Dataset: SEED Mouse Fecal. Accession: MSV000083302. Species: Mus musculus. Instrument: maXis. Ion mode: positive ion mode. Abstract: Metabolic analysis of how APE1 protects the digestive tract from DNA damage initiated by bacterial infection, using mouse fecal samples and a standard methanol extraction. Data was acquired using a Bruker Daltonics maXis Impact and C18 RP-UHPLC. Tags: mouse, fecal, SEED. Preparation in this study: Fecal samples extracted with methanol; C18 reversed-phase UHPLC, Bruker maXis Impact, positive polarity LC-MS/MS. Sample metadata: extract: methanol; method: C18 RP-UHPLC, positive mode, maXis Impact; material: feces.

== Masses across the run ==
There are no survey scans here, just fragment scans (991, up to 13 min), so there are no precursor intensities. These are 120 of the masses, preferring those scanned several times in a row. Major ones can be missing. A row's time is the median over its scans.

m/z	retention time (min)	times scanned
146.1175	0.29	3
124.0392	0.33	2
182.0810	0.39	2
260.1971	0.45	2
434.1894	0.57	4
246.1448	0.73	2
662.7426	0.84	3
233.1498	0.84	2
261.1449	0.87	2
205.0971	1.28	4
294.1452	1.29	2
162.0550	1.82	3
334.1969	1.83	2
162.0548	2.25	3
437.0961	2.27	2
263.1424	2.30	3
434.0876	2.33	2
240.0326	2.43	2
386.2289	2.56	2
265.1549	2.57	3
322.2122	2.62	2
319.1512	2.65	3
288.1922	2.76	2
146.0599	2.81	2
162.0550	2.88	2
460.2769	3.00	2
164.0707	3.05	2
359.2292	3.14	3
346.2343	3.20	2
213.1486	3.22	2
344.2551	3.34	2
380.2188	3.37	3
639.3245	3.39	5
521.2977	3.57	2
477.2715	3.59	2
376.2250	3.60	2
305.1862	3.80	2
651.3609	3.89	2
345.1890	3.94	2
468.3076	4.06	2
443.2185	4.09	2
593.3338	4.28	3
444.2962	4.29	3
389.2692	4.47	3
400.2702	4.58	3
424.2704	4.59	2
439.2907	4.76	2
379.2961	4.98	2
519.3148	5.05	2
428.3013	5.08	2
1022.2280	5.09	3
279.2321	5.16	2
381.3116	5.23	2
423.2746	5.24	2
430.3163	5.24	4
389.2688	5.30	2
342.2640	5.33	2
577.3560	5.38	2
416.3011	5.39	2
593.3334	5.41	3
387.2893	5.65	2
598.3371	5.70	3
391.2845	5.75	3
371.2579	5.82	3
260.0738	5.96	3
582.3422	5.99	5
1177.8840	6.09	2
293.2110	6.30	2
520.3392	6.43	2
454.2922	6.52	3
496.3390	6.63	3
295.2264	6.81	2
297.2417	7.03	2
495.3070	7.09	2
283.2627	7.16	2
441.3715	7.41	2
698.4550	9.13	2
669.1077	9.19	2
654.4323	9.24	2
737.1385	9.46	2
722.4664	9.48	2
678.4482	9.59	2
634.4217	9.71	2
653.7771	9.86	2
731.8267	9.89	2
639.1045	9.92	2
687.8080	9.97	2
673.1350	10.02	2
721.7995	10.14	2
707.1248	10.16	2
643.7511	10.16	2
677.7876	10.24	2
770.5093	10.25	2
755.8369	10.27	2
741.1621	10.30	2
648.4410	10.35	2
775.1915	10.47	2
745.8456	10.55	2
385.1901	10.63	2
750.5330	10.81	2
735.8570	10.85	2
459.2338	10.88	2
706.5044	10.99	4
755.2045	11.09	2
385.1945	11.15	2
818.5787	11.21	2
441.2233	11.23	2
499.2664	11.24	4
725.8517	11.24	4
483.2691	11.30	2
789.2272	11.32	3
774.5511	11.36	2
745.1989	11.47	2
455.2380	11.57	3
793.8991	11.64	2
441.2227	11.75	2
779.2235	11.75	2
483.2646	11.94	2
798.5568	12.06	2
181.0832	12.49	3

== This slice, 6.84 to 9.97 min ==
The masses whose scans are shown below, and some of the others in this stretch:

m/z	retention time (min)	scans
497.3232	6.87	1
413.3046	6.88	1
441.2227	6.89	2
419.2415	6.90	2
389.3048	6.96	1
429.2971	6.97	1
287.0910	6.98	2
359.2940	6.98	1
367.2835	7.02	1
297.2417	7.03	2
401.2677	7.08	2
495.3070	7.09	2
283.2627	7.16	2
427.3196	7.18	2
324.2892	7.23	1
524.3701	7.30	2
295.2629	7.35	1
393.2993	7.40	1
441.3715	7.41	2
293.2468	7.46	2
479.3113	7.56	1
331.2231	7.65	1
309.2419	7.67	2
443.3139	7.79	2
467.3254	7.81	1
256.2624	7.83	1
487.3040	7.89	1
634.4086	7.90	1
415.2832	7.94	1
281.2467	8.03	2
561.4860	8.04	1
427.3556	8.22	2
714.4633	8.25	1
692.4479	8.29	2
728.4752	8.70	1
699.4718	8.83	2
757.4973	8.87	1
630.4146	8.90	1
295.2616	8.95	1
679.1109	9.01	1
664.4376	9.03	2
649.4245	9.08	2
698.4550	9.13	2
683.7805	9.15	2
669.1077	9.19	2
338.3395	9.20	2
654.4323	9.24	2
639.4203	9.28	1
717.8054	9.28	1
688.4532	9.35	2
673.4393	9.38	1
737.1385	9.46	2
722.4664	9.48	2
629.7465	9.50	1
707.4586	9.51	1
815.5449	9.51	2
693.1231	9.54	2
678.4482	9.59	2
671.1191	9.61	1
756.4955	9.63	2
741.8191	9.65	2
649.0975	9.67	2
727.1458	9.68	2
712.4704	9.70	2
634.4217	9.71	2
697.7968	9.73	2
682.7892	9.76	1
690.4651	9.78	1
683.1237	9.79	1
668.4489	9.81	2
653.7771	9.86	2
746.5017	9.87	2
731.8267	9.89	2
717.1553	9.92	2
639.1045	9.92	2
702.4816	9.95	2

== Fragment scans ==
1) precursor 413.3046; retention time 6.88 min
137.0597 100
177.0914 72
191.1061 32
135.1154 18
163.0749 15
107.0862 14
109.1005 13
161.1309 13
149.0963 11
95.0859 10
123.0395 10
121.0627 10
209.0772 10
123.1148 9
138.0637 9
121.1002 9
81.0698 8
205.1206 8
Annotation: The ion is C27H41O3+. Confidence 1.00. Class: Prenol lipids.
Candidates for C27H40O3 [M+H]+, with the chance of each: CC(=CCCC1(C)CCc2cc(O)cc(C)c2O1)CCC=C(C)CCC(=O)C(C)C, p=0.18; CC(=CCCC1(C)CCc2cc(O)cc(C)c2O1)CCCC(C)C(=O)C=CC(C)C, p=0.09; CC(C)=CC(O)CC(C)=CCCC(C)=CCCC1(C)CCc2cc(O)cc(C)c2O1, p=0.06; CC(=CCCC1(C)CCc2cc(O)cc(C)c2O1)CCC=C(C)CCC1OC1(C)C, p=0.05; CC(=CCCC(C)=CCCC(C)=CCCC1(C)CCc2cc(O)cc(C)c2O1)CO, p=0.03; none of these, p=0.59

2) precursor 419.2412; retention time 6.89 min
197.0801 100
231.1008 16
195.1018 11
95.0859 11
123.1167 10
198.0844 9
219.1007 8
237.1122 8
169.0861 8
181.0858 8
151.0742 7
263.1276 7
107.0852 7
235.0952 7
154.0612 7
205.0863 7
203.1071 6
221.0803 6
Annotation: The ion is C24H35O6+. Confidence 0.99.

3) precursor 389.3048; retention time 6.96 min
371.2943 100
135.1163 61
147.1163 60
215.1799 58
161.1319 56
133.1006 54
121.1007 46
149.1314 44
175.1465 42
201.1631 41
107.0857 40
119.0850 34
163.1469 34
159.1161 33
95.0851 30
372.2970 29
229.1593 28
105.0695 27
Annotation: The ion is C25H41O3+. Confidence 1.00. Class: Steroids and steroid derivatives.
Candidates for C25H42O4 [M+H-H2O]+, with the chance of each: Methyl Deoxycholate, COC(=O)CCC(C)C1CCC2C3CCC4CC(O)CCC4(C)C3CC(O)C12C, p=0.23; COC1CCC2(C)C(CCC3C2CC(O)C2(C)C(C(C)CCC(=O)O)CCC32)C1, p=0.03; none of these, p=0.74

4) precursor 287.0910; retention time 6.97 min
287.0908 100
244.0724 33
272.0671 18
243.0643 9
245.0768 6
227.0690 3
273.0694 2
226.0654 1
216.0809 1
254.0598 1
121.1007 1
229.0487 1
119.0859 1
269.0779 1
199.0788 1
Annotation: [M+H]+, C16H14O5, COc1cc(C)c2c(=O)c3c(O)cc(OC)cc3oc2c1, Lichexanthone [level 2]. Compound class: Organoheterocyclic compounds / Benzopyrans.

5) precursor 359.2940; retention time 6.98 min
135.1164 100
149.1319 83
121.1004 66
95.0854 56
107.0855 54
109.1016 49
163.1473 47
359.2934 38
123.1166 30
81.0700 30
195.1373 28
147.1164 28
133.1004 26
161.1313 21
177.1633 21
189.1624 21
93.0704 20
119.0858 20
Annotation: Putatively Lithocholic acid (C24H40O3, [M+H-H2O]+): CC(CCC(=O)O)C1CCC2C3CCC4CC(O)CCC4(C)C3CCC12C. Class: Lipids and lipid-like molecules / Steroids and steroid derivatives.

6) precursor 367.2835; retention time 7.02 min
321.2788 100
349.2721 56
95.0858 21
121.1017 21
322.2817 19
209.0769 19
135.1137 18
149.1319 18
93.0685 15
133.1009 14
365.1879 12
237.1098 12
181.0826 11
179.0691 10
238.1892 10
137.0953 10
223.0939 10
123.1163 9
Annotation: Precursor loses H2O to 349.2721, CH2O2 to 321.2788. Tentative composition C22H39O4+. Possibly formed in the source. Confidence 0.51.

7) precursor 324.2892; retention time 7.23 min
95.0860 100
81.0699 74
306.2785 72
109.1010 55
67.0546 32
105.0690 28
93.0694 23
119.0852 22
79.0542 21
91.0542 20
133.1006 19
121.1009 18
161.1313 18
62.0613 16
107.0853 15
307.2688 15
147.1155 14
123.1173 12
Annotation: The ion is C20H38NO2+. Confidence 1.00.

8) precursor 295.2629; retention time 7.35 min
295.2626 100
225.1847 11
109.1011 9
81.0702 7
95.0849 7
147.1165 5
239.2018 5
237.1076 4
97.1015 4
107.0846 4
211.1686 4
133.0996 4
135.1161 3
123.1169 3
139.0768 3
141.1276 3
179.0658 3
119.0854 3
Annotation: The ion is C19H35O2+. Confidence 0.96.

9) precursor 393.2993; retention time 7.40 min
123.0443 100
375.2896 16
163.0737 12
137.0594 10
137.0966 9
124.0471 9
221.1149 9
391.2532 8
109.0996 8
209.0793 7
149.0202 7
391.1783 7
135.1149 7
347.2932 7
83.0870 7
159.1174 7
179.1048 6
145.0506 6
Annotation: Precursor loses H2O to 375.2896. Likely formula C24H40O4 ([M+H]+, ion C24H41O4+). This scan alone may not settle the call. Confidence 0.76.

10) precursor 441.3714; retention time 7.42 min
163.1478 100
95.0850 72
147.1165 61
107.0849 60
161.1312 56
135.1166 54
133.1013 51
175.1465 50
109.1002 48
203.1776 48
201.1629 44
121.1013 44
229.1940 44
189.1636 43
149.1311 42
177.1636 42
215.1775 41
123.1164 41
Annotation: The ion is C30H49O2+. Confidence 1.00. Class: Prenol lipids.

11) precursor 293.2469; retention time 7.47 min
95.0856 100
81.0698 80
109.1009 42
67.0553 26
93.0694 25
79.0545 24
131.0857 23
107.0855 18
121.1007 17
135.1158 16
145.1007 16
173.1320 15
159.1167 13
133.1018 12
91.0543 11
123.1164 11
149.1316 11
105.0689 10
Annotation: Tentatively the lipid FA 18:3 methyl ester (C19H32O2, [M+H]+). Confidence 0.82.

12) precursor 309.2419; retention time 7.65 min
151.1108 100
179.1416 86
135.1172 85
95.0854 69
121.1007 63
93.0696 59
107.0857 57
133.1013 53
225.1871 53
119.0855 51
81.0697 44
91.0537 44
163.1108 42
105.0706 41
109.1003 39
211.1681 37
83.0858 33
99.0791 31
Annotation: The ion is C19H33O3+. Confidence 1.00.

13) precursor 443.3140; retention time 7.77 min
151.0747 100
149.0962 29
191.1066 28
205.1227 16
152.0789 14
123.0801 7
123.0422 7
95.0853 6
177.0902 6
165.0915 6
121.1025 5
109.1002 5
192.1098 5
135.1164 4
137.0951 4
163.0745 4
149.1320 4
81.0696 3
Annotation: Tentatively CC(=CCCC1(C)CCc2c(C)c(O)cc(C)c2O1)CCC=C(C)CCCC(C)C(=O)O or a related isomer (C28H42O4, [M+H]+). Confidence 0.51.
Candidates for C28H42O4 [M+H]+, with the chance of each: CC(=CCCC1(C)CCc2c(C)c(O)cc(C)c2O1)CCC=C(C)CCCC(C)C(=O)O, p=0.08; COc1cc(C)c2c(c1)CCC(C)(CCC=C(C)CCC=C(C)CCCC(C)C(=O)O)O2, p=0.08; CC(=CCCC1(C)CCc2cc(O)c(C)c(C)c2O1)CCC=C(C)CCCC(C)C(=O)O (in silico), p=0.07; COC(=O)C(C)CCCC(C)=CCCC(C)=CCCC1(C)CCc2cc(O)cc(C)c2O1, p=0.04; none of these, p=0.73

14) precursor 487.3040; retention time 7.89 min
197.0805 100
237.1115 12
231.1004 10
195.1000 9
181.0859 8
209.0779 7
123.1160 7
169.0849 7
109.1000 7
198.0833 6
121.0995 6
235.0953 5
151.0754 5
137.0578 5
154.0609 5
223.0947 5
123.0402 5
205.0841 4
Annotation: The ion is C29H43O6+. Confidence 1.00. Class: Prenol lipids.

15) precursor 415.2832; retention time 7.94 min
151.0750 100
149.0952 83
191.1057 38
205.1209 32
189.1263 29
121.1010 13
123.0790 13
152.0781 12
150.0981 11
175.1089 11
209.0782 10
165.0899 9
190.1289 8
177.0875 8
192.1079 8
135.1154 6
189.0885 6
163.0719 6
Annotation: By mass alone: 121.1010 C9H13+.

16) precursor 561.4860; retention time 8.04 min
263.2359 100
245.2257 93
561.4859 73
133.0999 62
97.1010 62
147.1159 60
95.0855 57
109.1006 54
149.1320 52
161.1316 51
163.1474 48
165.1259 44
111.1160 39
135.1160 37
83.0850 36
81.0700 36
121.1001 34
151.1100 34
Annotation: The ion is C36H65O4+. Confidence 1.00. Class: Fatty Acyls.

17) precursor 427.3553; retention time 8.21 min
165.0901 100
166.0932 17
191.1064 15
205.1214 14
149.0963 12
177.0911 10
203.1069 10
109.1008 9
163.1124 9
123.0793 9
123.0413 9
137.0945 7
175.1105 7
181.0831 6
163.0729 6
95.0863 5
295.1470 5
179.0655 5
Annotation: The ion is C29H47O2+. Confidence 0.94. Class: Prenol lipids.
Candidates for C29H46O2 [M+H]+, with the chance of each: CC(C)=CCCC(C)=CCCC(C)CCCC1(C)CCc2c(C)c(O)c(C)c(C)c2O1, p=0.48; none of these, p=0.52

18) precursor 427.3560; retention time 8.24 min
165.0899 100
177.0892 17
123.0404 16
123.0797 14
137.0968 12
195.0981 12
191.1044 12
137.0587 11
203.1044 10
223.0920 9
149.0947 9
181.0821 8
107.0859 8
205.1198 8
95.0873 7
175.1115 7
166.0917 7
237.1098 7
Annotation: Tentative composition C29H47O2+.

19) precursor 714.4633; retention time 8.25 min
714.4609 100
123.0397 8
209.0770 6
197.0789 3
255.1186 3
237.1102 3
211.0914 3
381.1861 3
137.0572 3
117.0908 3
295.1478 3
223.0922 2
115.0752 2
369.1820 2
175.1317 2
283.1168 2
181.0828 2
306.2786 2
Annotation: Unknown.

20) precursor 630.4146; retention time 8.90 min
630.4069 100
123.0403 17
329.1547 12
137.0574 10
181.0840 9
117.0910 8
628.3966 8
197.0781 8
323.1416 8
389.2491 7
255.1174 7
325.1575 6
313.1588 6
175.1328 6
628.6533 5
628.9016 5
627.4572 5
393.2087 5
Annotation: By mass alone: 117.0910 C6H13O2+.

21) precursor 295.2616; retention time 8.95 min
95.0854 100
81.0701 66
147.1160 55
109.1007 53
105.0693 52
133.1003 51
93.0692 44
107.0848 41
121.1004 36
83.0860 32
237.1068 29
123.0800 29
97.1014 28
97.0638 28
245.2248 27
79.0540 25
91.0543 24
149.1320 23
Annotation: The ion is C19H35O2+. Confidence 1.00. Class: Fatty Acyls.

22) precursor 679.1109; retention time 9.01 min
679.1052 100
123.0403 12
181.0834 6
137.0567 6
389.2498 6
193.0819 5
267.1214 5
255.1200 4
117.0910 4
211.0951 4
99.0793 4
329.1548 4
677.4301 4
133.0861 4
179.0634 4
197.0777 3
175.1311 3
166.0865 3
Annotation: By mass alone: 133.0861 C6H13O3+, 117.0910 C6H13O2+. Commonly read as 133.0861 (polyethylene glycol unit), though other structures fit.

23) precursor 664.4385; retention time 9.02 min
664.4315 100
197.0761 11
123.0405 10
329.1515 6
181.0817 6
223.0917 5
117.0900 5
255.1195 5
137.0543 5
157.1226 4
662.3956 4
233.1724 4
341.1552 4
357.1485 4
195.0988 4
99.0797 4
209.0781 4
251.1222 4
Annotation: By mass alone: 157.1226 C9H17O2+.

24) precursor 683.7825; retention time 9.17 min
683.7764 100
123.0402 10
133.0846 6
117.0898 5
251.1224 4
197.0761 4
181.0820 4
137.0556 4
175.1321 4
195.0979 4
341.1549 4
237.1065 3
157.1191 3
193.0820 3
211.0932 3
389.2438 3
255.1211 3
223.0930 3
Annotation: No annotation.

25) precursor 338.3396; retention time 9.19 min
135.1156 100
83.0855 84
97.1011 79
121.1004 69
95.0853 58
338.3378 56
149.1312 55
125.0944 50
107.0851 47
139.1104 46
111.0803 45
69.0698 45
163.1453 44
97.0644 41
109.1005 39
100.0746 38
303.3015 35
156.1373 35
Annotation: Precursor loses H2O + NH3 to 303.3015. By mass alone: 121.1004 C9H13+, 107.0851 C8H11+, 97.1011 C7H13+, 95.0853 C7H11+, 83.0855 C6H11+.

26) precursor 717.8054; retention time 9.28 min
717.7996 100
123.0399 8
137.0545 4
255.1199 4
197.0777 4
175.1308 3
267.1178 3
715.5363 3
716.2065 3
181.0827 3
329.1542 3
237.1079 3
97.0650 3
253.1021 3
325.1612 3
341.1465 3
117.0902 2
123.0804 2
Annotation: By mass alone: 123.0804 C8H11O+, 97.0650 C6H9O+.

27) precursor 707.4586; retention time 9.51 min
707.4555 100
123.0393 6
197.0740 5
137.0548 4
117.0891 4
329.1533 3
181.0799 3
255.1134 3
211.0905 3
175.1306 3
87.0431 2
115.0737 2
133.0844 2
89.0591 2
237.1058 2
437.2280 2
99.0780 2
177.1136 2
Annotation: By mass alone: 89.0591 C4H9O2+, 87.0431 C4H7O2+. Commonly read as 89.0591 (polyethylene glycol unit), though other structures fit.

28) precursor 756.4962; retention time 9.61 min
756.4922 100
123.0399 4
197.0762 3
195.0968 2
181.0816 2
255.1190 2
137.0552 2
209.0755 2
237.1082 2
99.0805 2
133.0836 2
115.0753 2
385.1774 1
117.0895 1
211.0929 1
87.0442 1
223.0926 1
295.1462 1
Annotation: By mass alone: 115.0753 C6H11O2+, 99.0805 C6H11O+, 87.0442 C4H7O2+.

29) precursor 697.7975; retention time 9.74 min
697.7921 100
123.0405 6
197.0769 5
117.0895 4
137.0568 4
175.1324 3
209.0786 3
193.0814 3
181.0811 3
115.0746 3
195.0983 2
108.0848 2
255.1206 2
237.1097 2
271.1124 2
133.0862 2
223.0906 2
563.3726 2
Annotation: By mass alone: 133.0862 C6H13O3+. Commonly read as 133.0862 (polyethylene glycol unit), though other structures fit.

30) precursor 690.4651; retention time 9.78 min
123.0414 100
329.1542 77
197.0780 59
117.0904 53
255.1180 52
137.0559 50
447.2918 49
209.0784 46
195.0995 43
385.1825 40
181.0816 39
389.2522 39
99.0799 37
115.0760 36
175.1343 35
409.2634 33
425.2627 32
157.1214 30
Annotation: By mass alone: 115.0760 C6H11O2+.

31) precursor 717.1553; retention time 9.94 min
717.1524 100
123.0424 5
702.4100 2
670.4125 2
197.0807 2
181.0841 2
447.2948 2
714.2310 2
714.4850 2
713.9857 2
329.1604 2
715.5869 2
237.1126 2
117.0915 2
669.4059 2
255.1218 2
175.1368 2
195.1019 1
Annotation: By mass alone: 117.0915 C6H13O2+.

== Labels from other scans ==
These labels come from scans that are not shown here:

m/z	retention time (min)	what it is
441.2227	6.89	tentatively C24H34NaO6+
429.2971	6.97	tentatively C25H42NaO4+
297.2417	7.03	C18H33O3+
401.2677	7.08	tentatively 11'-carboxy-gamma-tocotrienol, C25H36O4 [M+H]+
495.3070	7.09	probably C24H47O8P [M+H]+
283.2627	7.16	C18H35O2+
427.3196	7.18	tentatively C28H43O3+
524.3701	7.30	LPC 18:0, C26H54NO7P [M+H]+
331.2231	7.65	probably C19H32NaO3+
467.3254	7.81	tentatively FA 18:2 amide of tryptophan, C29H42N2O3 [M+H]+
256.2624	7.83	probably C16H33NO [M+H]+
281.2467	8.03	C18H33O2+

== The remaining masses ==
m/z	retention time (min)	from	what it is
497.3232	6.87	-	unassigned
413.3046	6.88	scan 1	C27H41O3+
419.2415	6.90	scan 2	C24H35O6+
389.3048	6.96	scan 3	C25H41O3+
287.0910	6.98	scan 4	putatively Lichexanthone, C16H14O5 [M+H]+
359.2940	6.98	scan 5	putatively Lithocholic acid, C24H40O3 [M+H-H2O]+
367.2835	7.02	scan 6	tentatively C22H39O4+
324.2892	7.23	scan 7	C20H38NO2+
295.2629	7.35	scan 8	C19H35O2+
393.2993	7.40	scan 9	probably C24H40O4 [M+H]+
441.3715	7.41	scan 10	C30H49O2+
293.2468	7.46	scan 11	tentatively FA 18:3 methyl ester, C19H32O2 [M+H]+
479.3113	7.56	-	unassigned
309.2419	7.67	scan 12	C19H33O3+
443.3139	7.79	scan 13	tentatively CC(=CCCC1(C)CCc2c(C)c(O)cc(C)c2O1)CCC=C(C)CCCC(C)C(=O)O or an isomer, C28H42O4 [M+H]+
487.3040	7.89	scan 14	C29H43O6+
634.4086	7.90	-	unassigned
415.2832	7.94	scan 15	unassigned
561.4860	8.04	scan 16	C36H65O4+
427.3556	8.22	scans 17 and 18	C29H47O2+
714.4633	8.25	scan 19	unassigned
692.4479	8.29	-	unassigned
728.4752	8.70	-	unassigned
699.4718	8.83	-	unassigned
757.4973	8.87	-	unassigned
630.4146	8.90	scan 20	unassigned
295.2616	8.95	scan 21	C19H35O2+
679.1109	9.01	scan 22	unassigned
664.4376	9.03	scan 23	unassigned
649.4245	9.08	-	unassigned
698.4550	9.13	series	probably an ethoxylated polymer, one of a series with steps of C2H4O
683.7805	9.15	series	probably an ethoxylated polymer, one of a series with steps of C2H4O
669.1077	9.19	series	probably an ethoxylated polymer, one of a series with steps of C2H4O
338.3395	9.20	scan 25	unassigned
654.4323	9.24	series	probably an ethoxylated polymer, one of a series with steps of C2H4O
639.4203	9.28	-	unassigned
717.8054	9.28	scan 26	unassigned
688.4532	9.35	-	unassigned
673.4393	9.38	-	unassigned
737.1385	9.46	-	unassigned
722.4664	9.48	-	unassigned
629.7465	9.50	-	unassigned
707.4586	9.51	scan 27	unassigned
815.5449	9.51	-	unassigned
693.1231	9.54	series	probably an ethoxylated polymer, one of a series with steps of C2H4O
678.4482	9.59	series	probably an ethoxylated polymer, one of a series with steps of C2H4O
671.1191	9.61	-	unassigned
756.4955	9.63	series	probably an ethoxylated polymer, one of a series with steps of C2H4O
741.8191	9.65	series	probably an ethoxylated polymer, one of a series with steps of C2H4O
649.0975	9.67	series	probably an ethoxylated polymer, one of a series with steps of C2H4O
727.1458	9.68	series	probably an ethoxylated polymer, one of a series with steps of C2H4O
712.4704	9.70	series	probably an ethoxylated polymer, one of a series with steps of C2H4O
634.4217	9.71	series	probably an ethoxylated polymer, one of a series with steps of C2H4O
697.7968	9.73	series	probably an ethoxylated polymer, one of a series with steps of C2H4O
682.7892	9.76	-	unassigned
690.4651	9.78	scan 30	unassigned
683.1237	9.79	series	probably an ethoxylated polymer, one of a series with steps of C2H4O
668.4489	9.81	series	probably an ethoxylated polymer, one of a series with steps of C2H4O
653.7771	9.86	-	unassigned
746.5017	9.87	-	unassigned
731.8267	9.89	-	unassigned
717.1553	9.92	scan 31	unassigned
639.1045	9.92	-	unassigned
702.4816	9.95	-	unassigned